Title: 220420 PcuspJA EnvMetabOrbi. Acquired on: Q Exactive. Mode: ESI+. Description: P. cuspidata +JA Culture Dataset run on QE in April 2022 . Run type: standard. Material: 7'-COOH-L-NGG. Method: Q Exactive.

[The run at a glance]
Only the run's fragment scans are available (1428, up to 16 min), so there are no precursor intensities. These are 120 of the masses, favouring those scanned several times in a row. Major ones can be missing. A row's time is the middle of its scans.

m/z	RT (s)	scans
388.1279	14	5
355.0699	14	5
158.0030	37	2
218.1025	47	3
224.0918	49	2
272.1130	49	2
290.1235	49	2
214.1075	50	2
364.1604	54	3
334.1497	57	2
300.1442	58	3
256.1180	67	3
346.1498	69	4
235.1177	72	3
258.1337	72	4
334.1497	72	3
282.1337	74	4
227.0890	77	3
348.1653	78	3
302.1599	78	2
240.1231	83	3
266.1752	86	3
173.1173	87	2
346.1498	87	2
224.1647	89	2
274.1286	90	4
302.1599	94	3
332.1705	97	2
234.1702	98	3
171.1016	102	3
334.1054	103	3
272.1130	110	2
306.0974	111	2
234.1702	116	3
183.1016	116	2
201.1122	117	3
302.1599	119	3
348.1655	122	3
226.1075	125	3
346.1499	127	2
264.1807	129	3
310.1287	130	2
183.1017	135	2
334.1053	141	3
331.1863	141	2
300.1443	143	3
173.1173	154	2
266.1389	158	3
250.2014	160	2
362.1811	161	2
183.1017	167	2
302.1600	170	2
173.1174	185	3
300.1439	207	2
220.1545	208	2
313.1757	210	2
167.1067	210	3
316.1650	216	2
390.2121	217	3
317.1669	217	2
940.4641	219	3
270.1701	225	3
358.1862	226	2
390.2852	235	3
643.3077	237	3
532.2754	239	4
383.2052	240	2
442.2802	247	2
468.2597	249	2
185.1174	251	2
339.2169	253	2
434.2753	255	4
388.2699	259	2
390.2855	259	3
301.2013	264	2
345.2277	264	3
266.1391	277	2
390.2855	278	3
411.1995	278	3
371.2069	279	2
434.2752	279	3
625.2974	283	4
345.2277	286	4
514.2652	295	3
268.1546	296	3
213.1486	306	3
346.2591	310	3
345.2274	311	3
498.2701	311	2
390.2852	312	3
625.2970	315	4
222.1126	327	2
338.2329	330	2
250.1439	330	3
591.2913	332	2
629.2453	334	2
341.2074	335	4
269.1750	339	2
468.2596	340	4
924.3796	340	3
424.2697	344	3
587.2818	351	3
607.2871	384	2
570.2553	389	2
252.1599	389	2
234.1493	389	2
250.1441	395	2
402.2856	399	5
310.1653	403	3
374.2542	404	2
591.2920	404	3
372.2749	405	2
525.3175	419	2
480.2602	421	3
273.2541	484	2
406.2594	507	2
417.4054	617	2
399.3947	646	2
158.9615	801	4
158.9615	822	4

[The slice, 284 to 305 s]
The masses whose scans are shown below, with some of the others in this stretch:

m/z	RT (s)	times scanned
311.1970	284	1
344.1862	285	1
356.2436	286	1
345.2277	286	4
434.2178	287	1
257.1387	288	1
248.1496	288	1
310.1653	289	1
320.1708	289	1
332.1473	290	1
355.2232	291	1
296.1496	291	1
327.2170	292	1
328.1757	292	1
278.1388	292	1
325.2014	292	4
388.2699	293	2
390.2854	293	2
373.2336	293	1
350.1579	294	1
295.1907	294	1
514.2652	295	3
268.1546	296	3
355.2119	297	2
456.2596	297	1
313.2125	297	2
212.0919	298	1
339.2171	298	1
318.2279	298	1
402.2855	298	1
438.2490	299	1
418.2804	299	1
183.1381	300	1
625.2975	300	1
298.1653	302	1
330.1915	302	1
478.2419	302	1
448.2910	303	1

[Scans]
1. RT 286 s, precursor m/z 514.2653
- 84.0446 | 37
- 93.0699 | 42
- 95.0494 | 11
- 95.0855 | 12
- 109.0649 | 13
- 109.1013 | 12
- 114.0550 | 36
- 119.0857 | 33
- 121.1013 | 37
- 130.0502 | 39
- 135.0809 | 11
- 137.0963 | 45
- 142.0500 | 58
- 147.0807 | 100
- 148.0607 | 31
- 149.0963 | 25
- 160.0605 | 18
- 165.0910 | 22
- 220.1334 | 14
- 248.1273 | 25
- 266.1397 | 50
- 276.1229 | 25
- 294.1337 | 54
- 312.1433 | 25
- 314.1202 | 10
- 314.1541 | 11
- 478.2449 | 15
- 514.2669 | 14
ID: Ion formula C25H40NO10+; adduct and structure open. Confidence 0.99.
Peaks: 514.2669 precursor | 478.2449 C25H36NO8+ (2 H2O lost) | 294.1337 C15H20NO5+ | 276.1229 C15H18NO4+ | 266.1397 C14H20NO4+ | 220.1334 C13H18NO2+ | 165.0910 C10H13O2+ | 160.0605 C6H10NO4+ | 149.0963 C10H13O+ | 148.0607 C5H10NO4+ | 147.0807 C10H11O+ | 142.0500 C6H8NO3+ | 135.0809 C9H11O+ | 130.0502 C5H8NO3+ | 119.0857 C9H11+ | 114.0550 C5H8NO2+ | 109.1013 C8H13+ | 109.0649 C7H9O+ | 95.0855 C7H11+ | 95.0494 C6H7O+ | 93.0699 C7H9+ | 84.0446 C4H6NO+

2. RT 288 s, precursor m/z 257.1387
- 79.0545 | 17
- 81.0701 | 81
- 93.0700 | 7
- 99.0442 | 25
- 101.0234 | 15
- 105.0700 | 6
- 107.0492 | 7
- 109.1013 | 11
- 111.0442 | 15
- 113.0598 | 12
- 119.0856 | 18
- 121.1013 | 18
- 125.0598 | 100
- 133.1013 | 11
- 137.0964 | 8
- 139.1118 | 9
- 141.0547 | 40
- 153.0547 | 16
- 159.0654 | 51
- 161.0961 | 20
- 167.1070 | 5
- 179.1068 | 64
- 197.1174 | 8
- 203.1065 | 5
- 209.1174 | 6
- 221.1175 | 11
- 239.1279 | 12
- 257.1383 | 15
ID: Likely formula C13H20O5 ([M+H]+, ion C13H21O5+). Confidence 0.84.
Peaks: 257.1383 precursor | 239.1279 C13H19O4+ (H2O lost) | 221.1175 C13H17O3+ (2 H2O lost) | 209.1174 C12H17O3+ (CH4O2 lost) | 203.1065 C13H15O2+ (3 H2O lost) | 197.1174 C11H17O3+ (C2H4O2 lost) | 179.1068 C11H15O2+ (C2H6O3 lost) | 167.1070 C10H15O2+ (C3H6O3 lost) | 161.0961 C11H13O+ | 159.0654 C7H11O4+ (C6H10O lost) | 153.0547 C8H9O3+ | 141.0547 C7H9O3+ | 139.1118 C9H15O+ | 133.1013 C10H13+ | 125.0598 C7H9O2+ | 119.0856 C9H11+ | 113.0598 C6H9O2+ | 111.0442 C6H7O2+ | 109.1013 C8H13+ | 107.0492 C7H7O+ | 105.0700 C8H9+ | 101.0234 C4H5O3+ | 99.0442 C5H7O2+ | 93.0700 C7H9+ | 81.0701 C6H9+ | 79.0545 C6H7+

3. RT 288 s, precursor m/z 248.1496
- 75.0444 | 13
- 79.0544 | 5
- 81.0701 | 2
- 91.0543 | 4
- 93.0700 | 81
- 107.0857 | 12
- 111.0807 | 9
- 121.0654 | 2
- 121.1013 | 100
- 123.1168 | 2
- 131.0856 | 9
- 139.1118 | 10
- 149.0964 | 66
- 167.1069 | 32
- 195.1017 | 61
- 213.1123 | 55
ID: Likely formula C11H18O5 ([M+NH4]+, ion C11H22NO5+). Confidence 0.93.
Peaks: 213.1123 C11H17O4+ (H2O + NH3 lost) | 195.1017 C11H15O3+ (2 H2O + NH3 lost) | 167.1069 C10H15O2+ | 149.0964 C10H13O+ | 139.1118 C9H15O+ | 131.0856 C10H11+ | 111.0807 C7H11O+ | 107.0857 C8H11+ | 93.0700 C7H9+ | 79.0544 C6H7+ | 75.0444 C3H7O2+

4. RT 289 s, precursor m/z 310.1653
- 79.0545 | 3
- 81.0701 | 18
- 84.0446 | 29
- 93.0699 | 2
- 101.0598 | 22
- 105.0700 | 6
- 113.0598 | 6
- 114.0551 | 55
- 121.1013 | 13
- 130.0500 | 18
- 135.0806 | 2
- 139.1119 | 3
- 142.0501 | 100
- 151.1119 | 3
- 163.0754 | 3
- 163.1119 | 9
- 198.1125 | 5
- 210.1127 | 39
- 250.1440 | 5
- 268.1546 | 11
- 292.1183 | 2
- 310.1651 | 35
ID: Ion formula C16H24NO5+; adduct and structure open. Confidence 0.94. Likely class: Carboxylic acids and derivatives.
Peaks: 310.1651 precursor | 268.1546 C14H22NO4+ (C2H2O lost) | 250.1440 C14H20NO3+ (C2H4O2 lost) | 210.1127 C11H16NO3+ | 198.1125 C10H16NO3+ | 163.1119 C11H15O+ | 142.0501 C6H8NO3+ | 130.0500 C5H8NO3+ | 114.0551 C5H8NO2+ | 113.0598 C6H9O2+ | 105.0700 C8H9+ | 101.0598 C5H9O2+ | 84.0446 C4H6NO+ | 81.0701 C6H9+

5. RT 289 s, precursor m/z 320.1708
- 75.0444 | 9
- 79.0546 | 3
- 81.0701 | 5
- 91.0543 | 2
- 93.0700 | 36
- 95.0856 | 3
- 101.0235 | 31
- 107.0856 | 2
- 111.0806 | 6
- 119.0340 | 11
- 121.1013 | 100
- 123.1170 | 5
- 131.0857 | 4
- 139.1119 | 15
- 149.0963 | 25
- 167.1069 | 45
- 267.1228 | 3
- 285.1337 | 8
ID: Likely formula C14H22O7 ([M+NH4]+, ion C14H26NO7+). Confidence 1.00.
Peaks: 285.1337 C14H21O6+ (H2O + NH3 lost) | 167.1069 C10H15O2+ | 149.0963 C10H13O+ | 139.1119 C9H15O+ | 131.0857 C10H11+ | 123.1170 C9H15+ | 119.0340 C4H7O4+ | 111.0806 C7H11O+ | 101.0235 C4H5O3+ | 93.0700 C7H9+ | 81.0701 C6H9+ | 75.0444 C3H7O2+

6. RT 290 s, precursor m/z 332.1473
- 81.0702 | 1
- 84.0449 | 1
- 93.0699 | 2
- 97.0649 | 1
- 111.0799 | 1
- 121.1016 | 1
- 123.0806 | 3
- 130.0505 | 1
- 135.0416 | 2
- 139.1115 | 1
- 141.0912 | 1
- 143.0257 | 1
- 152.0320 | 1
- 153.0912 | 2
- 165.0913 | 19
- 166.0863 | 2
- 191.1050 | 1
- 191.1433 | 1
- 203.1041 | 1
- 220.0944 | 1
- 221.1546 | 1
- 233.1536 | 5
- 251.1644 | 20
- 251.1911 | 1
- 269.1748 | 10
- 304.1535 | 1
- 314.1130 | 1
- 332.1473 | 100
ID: Ion formula C16H23NNaO5+; adduct and structure open. Confidence 0.92. Likely class: Carboxylic acids and derivatives. This ion alone may not settle the call.
Peaks: 332.1473 precursor | 251.1644 C15H23O3+ (CNNaO2 lost) | 233.1536 C15H21O2+ (CH2NNaO3 lost) | 221.1546 C14H21O2+ | 220.0944 C10H15NNaO3+ | 203.1041 C11H16NaO2+ | 191.1433 C13H19O+ | 191.1050 C10H16NaO2+ | 166.0863 C9H12NO2+ | 165.0913 C10H13O2+ | 153.0912 C9H13O2+ | 152.0320 C5H7NNaO3+ | 141.0912 C8H13O2+ | 139.1115 C9H15O+ | 135.0416 C6H8NaO2+ | 130.0505 C5H8NO3+ | 123.0806 C8H11O+ | 111.0799 C7H11O+ | 97.0649 C6H9O+ | 93.0699 C7H9+ | 84.0449 C4H6NO+ | 81.0702 C6H9+

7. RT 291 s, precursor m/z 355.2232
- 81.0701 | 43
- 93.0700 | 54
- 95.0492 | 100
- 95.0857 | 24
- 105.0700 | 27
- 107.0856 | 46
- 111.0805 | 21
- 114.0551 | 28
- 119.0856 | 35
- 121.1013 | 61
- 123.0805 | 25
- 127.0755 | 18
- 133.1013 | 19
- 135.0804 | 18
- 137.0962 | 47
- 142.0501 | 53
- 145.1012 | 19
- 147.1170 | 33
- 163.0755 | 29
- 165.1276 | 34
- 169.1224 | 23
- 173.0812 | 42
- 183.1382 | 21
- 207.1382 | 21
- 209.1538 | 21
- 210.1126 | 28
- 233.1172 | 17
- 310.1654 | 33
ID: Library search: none. Formula candidates: C18H31N2O5+ 0.79. If right, neutral C18H30N2O5, [M+H]+. Under C18H31N2O5+: fragment formulas: 310.1654 C16H24NO5+, 210.1126 C11H16NO3+, 209.1538 C13H21O2+, 207.1382 C13H19O2+, 183.1382 C11H19O2+, 173.0812 C8H13O4+, 169.1224 C10H17O2+, 165.1276 C11H17O+, 163.0755 C10H11O2+, 147.1170 C11H15+, 145.1012 C11H13+, 142.0501 C6H8NO3+, 135.0804 C9H11O+, 133.1013 C10H13+, 127.0755 C7H11O2+, 123.0805 C8H11O+, 119.0856 C9H11+, 114.0551 C5H8NO2+, 111.0805 C7H11O+, 107.0856 C8H11+, 105.0700 C8H9+, 95.0857 C7H11+, 95.0492 C6H7O+, 93.0700 C7H9+, 81.0701 C6H9+. Mass differences fit C2H7N to 310.1654.

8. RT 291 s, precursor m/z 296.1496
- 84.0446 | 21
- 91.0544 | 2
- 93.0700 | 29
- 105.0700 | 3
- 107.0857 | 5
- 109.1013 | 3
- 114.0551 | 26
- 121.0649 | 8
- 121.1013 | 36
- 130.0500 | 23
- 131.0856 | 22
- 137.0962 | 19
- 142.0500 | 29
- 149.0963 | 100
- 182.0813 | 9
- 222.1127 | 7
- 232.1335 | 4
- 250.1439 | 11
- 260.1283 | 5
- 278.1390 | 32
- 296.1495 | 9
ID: Ion formula C15H22NO5+; adduct and structure open. Confidence 1.00.
Peaks: 296.1495 precursor | 278.1390 C15H20NO4+ (H2O lost) | 260.1283 C15H18NO3+ (2 H2O lost) | 250.1439 C14H20NO3+ (CH2O2 lost) | 222.1127 C12H16NO3+ (C3H6O2 lost) | 182.0813 C9H12NO3+ | 149.0963 C10H13O+ | 142.0500 C6H8NO3+ | 131.0856 C10H11+ | 130.0500 C5H8NO3+ | 121.0649 C8H9O+ | 114.0551 C5H8NO2+ | 107.0857 C8H11+ | 93.0700 C7H9+ | 84.0446 C4H6NO+

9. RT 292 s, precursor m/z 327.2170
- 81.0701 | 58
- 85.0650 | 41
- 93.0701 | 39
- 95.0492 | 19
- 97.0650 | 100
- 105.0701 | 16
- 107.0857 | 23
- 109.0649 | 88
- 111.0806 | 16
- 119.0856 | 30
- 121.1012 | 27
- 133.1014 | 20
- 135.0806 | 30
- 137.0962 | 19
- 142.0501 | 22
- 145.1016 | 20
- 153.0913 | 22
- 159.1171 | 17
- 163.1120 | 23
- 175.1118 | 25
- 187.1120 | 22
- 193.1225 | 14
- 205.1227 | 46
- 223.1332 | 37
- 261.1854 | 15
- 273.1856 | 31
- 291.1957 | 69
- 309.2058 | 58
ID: Ion formula C18H31O5+; adduct and structure open. Confidence 0.96.
Peaks: 309.2058 C18H29O4+ (H2O lost) | 291.1957 C18H27O3+ (2 H2O lost) | 273.1856 C18H25O2+ (3 H2O lost) | 261.1854 C17H25O2+ | 223.1332 C13H19O3+ | 193.1225 C12H17O2+ | 175.1118 C12H15O+ | 163.1120 C11H15O+ | 159.1171 C12H15+ | 153.0913 C9H13O2+ | 145.1016 C11H13+ | 135.0806 C9H11O+ | 133.1014 C10H13+ | 119.0856 C9H11+ | 111.0806 C7H11O+ | 109.0649 C7H9O+ | 107.0857 C8H11+ | 105.0701 C8H9+ | 97.0650 C6H9O+ | 95.0492 C6H7O+ | 93.0701 C7H9+ | 85.0650 C5H9O+ | 81.0701 C6H9+

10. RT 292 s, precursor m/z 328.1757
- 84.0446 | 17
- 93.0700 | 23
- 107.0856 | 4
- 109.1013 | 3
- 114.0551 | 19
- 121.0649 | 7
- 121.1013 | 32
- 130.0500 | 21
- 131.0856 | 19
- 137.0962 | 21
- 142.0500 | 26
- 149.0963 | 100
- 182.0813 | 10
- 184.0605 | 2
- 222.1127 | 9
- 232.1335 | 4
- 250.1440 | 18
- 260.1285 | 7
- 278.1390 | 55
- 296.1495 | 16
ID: Ion formula C16H26NO6+; adduct and structure open. Confidence 0.99.
Peaks: 296.1495 C15H22NO5+ (CH4O lost) | 278.1390 C15H20NO4+ | 260.1285 C15H18NO3+ | 250.1440 C14H20NO3+ (C2H6O3 lost) | 232.1335 C14H18NO2+ | 222.1127 C12H16NO3+ | 182.0813 C9H12NO3+ | 149.0963 C10H13O+ | 142.0500 C6H8NO3+ | 131.0856 C10H11+ | 130.0500 C5H8NO3+ | 121.0649 C8H9O+ | 114.0551 C5H8NO2+ | 107.0856 C8H11+ | 93.0700 C7H9+ | 84.0446 C4H6NO+

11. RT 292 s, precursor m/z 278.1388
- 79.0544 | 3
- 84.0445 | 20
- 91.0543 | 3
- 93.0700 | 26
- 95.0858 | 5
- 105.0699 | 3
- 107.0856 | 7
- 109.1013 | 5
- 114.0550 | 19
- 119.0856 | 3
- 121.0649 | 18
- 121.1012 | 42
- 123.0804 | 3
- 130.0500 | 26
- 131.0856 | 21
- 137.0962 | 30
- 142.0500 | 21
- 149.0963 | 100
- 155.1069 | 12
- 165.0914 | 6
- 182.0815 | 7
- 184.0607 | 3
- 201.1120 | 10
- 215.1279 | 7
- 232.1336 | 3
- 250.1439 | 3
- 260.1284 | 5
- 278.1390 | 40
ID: Ion formula C15H20NO4+; adduct and structure open. Confidence 1.00.
Peaks: 278.1390 precursor | 260.1284 C15H18NO3+ (H2O lost) | 201.1120 C10H17O4+ (C5H3N lost) | 182.0815 C9H12NO3+ (C6H8O lost) | 165.0914 C10H13O2+ | 155.1069 C9H15O2+ | 149.0963 C10H13O+ | 142.0500 C6H8NO3+ | 131.0856 C10H11+ | 130.0500 C5H8NO3+ | 121.0649 C8H9O+ | 114.0550 C5H8NO2+ | 109.1013 C8H13+ | 107.0856 C8H11+ | 95.0858 C7H11+ | 93.0700 C7H9+ | 84.0445 C4H6NO+

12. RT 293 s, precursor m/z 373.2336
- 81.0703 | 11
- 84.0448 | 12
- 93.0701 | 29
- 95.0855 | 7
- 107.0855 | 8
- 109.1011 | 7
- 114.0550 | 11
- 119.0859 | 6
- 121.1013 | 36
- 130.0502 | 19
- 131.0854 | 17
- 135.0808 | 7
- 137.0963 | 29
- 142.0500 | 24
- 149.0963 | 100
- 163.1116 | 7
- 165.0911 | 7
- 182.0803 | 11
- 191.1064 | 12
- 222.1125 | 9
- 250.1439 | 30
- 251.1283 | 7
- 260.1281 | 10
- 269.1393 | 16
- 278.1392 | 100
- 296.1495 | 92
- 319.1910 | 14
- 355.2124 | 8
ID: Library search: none. Formula candidates: C18H33N2O6+ 0.60. If right, neutral C18H32N2O6, [M+H]+. Under C18H33N2O6+: peaks explained: 296.1495 C15H22NO5+, 278.1392 C15H20NO4+, 269.1393 C14H21O5+, 260.1281 C15H18NO3+, 191.1064 C12H15O2+, 165.0911 C10H13O2+, 163.1116 C11H15O+, 149.0963 C10H13O+, 142.0500 C6H8NO3+, 135.0808 C9H11O+, 131.0854 C10H11+, 130.0502 C5H8NO3+, 119.0859 C9H11+, 114.0550 C5H8NO2+, 109.1011 C8H13+, 107.0855 C8H11+, 95.0855 C7H11+, 93.0701 C7H9+, 84.0448 C4H6NO+, 81.0703 C6H9+.

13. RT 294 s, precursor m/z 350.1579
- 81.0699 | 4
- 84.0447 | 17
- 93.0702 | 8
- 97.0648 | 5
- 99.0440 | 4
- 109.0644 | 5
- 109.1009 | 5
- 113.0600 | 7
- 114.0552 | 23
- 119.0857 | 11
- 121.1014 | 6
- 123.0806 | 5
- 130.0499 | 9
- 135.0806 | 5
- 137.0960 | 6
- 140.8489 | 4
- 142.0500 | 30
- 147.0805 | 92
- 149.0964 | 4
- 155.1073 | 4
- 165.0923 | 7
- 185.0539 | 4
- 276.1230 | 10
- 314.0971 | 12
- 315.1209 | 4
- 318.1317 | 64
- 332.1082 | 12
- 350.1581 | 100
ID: Likely formula C16H25NO6 ([M+Na]+, ion C16H25NNaO6+). This ion alone may not settle the call. Confidence 0.78.
Peaks: 350.1581 precursor | 318.1317 C15H21NNaO5+ (CH4O lost) | 276.1230 C15H18NO4+ | 149.0964 C10H13O+ | 147.0805 C10H11O+ | 142.0500 C6H8NO3+ | 135.0806 C9H11O+ | 130.0499 C5H8NO3+ | 123.0806 C8H11O+ | 119.0857 C9H11+ | 114.0552 C5H8NO2+ | 113.0600 C6H9O2+ | 109.1009 C8H13+ | 109.0644 C7H9O+ | 97.0648 C6H9O+ | 93.0702 C7H9+ | 84.0447 C4H6NO+

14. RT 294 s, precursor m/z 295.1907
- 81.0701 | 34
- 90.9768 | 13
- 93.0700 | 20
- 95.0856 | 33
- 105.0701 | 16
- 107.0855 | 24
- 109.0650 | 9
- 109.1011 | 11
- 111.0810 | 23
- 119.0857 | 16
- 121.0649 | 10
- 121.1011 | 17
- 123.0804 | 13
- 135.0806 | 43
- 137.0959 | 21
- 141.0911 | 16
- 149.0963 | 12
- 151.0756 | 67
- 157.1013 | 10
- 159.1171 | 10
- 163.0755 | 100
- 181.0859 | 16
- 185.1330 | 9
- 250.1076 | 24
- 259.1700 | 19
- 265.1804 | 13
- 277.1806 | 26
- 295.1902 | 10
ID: Ion formula C17H27O4+; adduct and structure open. Confidence 0.98.
Peaks: 295.1902 precursor | 277.1806 C17H25O3+ (H2O lost) | 265.1804 C16H25O3+ (CH2O lost) | 259.1700 C17H23O2+ (2 H2O lost) | 185.1330 C14H17+ | 181.0859 C10H13O3+ | 163.0755 C10H11O2+ | 159.1171 C12H15+ | 157.1013 C12H13+ | 151.0756 C9H11O2+ | 149.0963 C10H13O+ | 141.0911 C8H13O2+ | 135.0806 C9H11O+ | 123.0804 C8H11O+ | 121.0649 C8H9O+ | 119.0857 C9H11+ | 111.0810 C7H11O+ | 109.1011 C8H13+ | 109.0650 C7H9O+ | 107.0855 C8H11+ | 105.0701 C8H9+ | 95.0856 C7H11+ | 93.0700 C7H9+ | 81.0701 C6H9+

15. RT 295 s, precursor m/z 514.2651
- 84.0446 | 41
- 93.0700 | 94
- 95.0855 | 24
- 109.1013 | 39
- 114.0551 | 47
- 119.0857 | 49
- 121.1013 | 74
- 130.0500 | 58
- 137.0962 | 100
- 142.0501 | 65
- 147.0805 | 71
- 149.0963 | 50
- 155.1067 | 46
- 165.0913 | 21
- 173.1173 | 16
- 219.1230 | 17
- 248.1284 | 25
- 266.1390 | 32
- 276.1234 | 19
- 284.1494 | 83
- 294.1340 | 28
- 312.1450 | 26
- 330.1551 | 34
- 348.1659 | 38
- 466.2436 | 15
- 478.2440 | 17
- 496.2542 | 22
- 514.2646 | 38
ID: Ion formula C25H40NO10+; adduct and structure open. Confidence 0.99.
Peaks: 514.2646 precursor | 496.2542 C25H38NO9+ (H2O lost) | 478.2440 C25H36NO8+ (2 H2O lost) | 466.2436 C24H36NO8+ (CH4O2 lost) | 348.1659 C15H26NO8+ | 330.1551 C15H24NO7+ | 312.1450 C15H22NO6+ | 294.1340 C15H20NO5+ | 284.1494 C14H22NO5+ | 276.1234 C15H18NO4+ | 266.1390 C14H20NO4+ | 248.1284 C14H18NO3+ | 219.1230 C10H19O5+ | 173.1173 C9H17O3+ | 165.0913 C10H13O2+ | 155.1067 C9H15O2+ | 149.0963 C10H13O+ | 147.0805 C10H11O+ | 142.0501 C6H8NO3+ | 130.0500 C5H8NO3+ | 119.0857 C9H11+ | 114.0551 C5H8NO2+ | 109.1013 C8H13+ | 95.0855 C7H11+ | 93.0700 C7H9+ | 84.0446 C4H6NO+

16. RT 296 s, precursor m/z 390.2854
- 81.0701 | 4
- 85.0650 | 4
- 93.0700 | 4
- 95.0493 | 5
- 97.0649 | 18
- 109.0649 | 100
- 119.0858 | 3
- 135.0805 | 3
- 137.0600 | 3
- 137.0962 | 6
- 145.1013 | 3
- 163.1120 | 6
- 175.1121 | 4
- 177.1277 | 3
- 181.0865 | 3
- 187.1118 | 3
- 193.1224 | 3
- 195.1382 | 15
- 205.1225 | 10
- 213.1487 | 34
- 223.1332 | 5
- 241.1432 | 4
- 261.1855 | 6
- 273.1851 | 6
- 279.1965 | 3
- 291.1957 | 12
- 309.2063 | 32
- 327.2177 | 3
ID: Likely formula C20H36O6 ([M+NH4]+, ion C20H40NO6+). Confidence 0.84.
Peaks: 309.2063 C18H29O4+ | 291.1957 C18H27O3+ | 273.1851 C18H25O2+ | 261.1855 C17H25O2+ | 213.1487 C12H21O3+ | 205.1225 C13H17O2+ | 195.1382 C12H19O2+ | 163.1120 C11H15O+ | 109.0649 C7H9O+ | 97.0649 C6H9O+ | 95.0493 C6H7O+

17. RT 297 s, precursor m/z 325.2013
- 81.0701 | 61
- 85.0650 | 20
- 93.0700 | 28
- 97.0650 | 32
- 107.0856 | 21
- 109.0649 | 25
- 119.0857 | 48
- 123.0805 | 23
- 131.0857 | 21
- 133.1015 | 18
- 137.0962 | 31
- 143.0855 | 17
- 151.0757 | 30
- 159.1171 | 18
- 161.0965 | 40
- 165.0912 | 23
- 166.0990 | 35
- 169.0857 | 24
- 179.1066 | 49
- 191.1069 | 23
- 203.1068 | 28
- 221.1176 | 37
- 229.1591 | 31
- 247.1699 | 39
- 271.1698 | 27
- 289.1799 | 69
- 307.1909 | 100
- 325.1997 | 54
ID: Ion formula C18H29O5+; adduct and structure open. Confidence 1.00.
Peaks: 325.1997 precursor | 307.1909 C18H27O4+ (H2O lost) | 289.1799 C18H25O3+ (2 H2O lost) | 271.1698 C18H23O2+ (3 H2O lost) | 247.1699 C16H23O2+ (C2H6O3 lost) | 229.1591 C16H21O+ | 221.1176 C13H17O3+ | 191.1069 C12H15O2+ | 179.1066 C11H15O2+ | 169.0857 C9H13O3+ | 166.0990 C10H14O2+• | 165.0912 C10H13O2+ | 161.0965 C11H13O+ | 159.1171 C12H15+ | 151.0757 C9H11O2+ | 143.0855 C11H11+ | 133.1015 C10H13+ | 131.0857 C10H11+ | 123.0805 C8H11O+ | 119.0857 C9H11+ | 109.0649 C7H9O+ | 107.0856 C8H11+ | 97.0650 C6H9O+ | 93.0700 C7H9+ | 85.0650 C5H9O+ | 81.0701 C6H9+

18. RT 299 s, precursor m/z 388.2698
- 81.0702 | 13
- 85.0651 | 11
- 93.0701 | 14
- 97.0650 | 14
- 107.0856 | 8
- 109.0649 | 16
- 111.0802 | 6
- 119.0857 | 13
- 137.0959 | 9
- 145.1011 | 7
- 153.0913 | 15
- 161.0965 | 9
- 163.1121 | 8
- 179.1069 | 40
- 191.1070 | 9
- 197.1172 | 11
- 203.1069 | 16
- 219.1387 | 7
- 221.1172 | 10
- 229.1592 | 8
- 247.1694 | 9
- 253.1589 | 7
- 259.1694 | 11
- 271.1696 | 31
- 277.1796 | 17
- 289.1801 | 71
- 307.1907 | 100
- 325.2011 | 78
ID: Likely formula C20H34O6 ([M+NH4]+, ion C20H38NO6+). Confidence 0.90.
Peaks: 325.2011 C18H29O5+ | 307.1907 C18H27O4+ | 289.1801 C18H25O3+ | 277.1796 C17H25O3+ | 271.1696 C18H23O2+ | 259.1694 C17H23O2+ | 203.1069 C13H15O2+ | 197.1172 C11H17O3+ | 191.1070 C12H15O2+ | 179.1069 C11H15O2+ | 163.1121 C11H15O+ | 161.0965 C11H13O+ | 153.0913 C9H13O2+ | 145.1011 C11H13+ | 119.0857 C9H11+ | 111.0802 C7H11O+ | 109.0649 C7H9O+ | 107.0856 C8H11+ | 97.0650 C6H9O+ | 93.0701 C7H9+ | 85.0651 C5H9O+ | 81.0702 C6H9+

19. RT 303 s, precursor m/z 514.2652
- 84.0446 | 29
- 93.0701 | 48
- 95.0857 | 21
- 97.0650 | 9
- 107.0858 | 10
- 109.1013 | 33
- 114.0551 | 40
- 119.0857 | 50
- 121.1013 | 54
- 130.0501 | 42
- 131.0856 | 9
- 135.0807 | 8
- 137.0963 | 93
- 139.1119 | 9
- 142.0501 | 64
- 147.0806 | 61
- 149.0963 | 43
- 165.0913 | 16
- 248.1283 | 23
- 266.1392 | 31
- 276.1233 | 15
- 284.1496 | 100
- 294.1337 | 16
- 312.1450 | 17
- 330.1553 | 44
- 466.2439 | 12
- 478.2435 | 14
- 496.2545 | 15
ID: Ion formula C25H40NO10+; adduct and structure open. Confidence 0.99.
Peaks: 496.2545 C25H38NO9+ (H2O lost) | 478.2435 C25H36NO8+ (2 H2O lost) | 466.2439 C24H36NO8+ (CH4O2 lost) | 330.1553 C15H24NO7+ | 312.1450 C15H22NO6+ | 294.1337 C15H20NO5+ | 284.1496 C14H22NO5+ | 276.1233 C15H18NO4+ | 266.1392 C14H20NO4+ | 248.1283 C14H18NO3+ | 165.0913 C10H13O2+ | 149.0963 C10H13O+ | 147.0806 C10H11O+ | 142.0501 C6H8NO3+ | 139.1119 C9H15O+ | 135.0807 C9H11O+ | 131.0856 C10H11+ | 130.0501 C5H8NO3+ | 119.0857 C9H11+ | 114.0551 C5H8NO2+ | 109.1013 C8H13+ | 107.0858 C8H11+ | 97.0650 C6H9O+ | 95.0857 C7H11+ | 93.0701 C7H9+ | 84.0446 C4H6NO+

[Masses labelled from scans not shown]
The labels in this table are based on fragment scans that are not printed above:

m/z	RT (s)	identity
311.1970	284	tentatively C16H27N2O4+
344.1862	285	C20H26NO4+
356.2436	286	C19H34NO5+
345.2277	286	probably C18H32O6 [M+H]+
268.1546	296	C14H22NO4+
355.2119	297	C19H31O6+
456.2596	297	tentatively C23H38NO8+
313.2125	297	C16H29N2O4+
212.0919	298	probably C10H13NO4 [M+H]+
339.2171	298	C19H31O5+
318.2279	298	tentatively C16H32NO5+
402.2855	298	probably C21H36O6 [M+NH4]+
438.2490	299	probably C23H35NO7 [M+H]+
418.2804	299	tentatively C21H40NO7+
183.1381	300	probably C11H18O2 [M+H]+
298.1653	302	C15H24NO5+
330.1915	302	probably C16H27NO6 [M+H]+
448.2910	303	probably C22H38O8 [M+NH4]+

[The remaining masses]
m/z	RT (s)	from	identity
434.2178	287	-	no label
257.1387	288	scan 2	probably C13H20O5 [M+H]+
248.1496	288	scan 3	probably C11H18O5 [M+NH4]+
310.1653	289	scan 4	C16H24NO5+
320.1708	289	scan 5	probably C14H22O7 [M+NH4]+
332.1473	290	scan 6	probably C16H23NNaO5+
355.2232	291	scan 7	no label
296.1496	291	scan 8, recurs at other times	C15H22NO5+ (perhaps background, or a peak's tail)
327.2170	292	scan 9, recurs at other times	C18H31O5+ (perhaps background, or a peak's tail)
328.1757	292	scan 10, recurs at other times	C16H26NO6+ (perhaps background, or a peak's tail)
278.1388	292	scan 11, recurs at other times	C15H20NO4+ (perhaps background, or a peak's tail)
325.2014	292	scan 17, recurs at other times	C18H29O5+ (perhaps background, or a peak's tail)
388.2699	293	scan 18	probably C20H34O6 [M+NH4]+
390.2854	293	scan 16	probably C20H36O6 [M+NH4]+
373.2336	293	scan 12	no label
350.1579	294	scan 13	probably C16H25NO6 [M+Na]+
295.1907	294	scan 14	C17H27O4+
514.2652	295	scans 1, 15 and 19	C25H40NO10+
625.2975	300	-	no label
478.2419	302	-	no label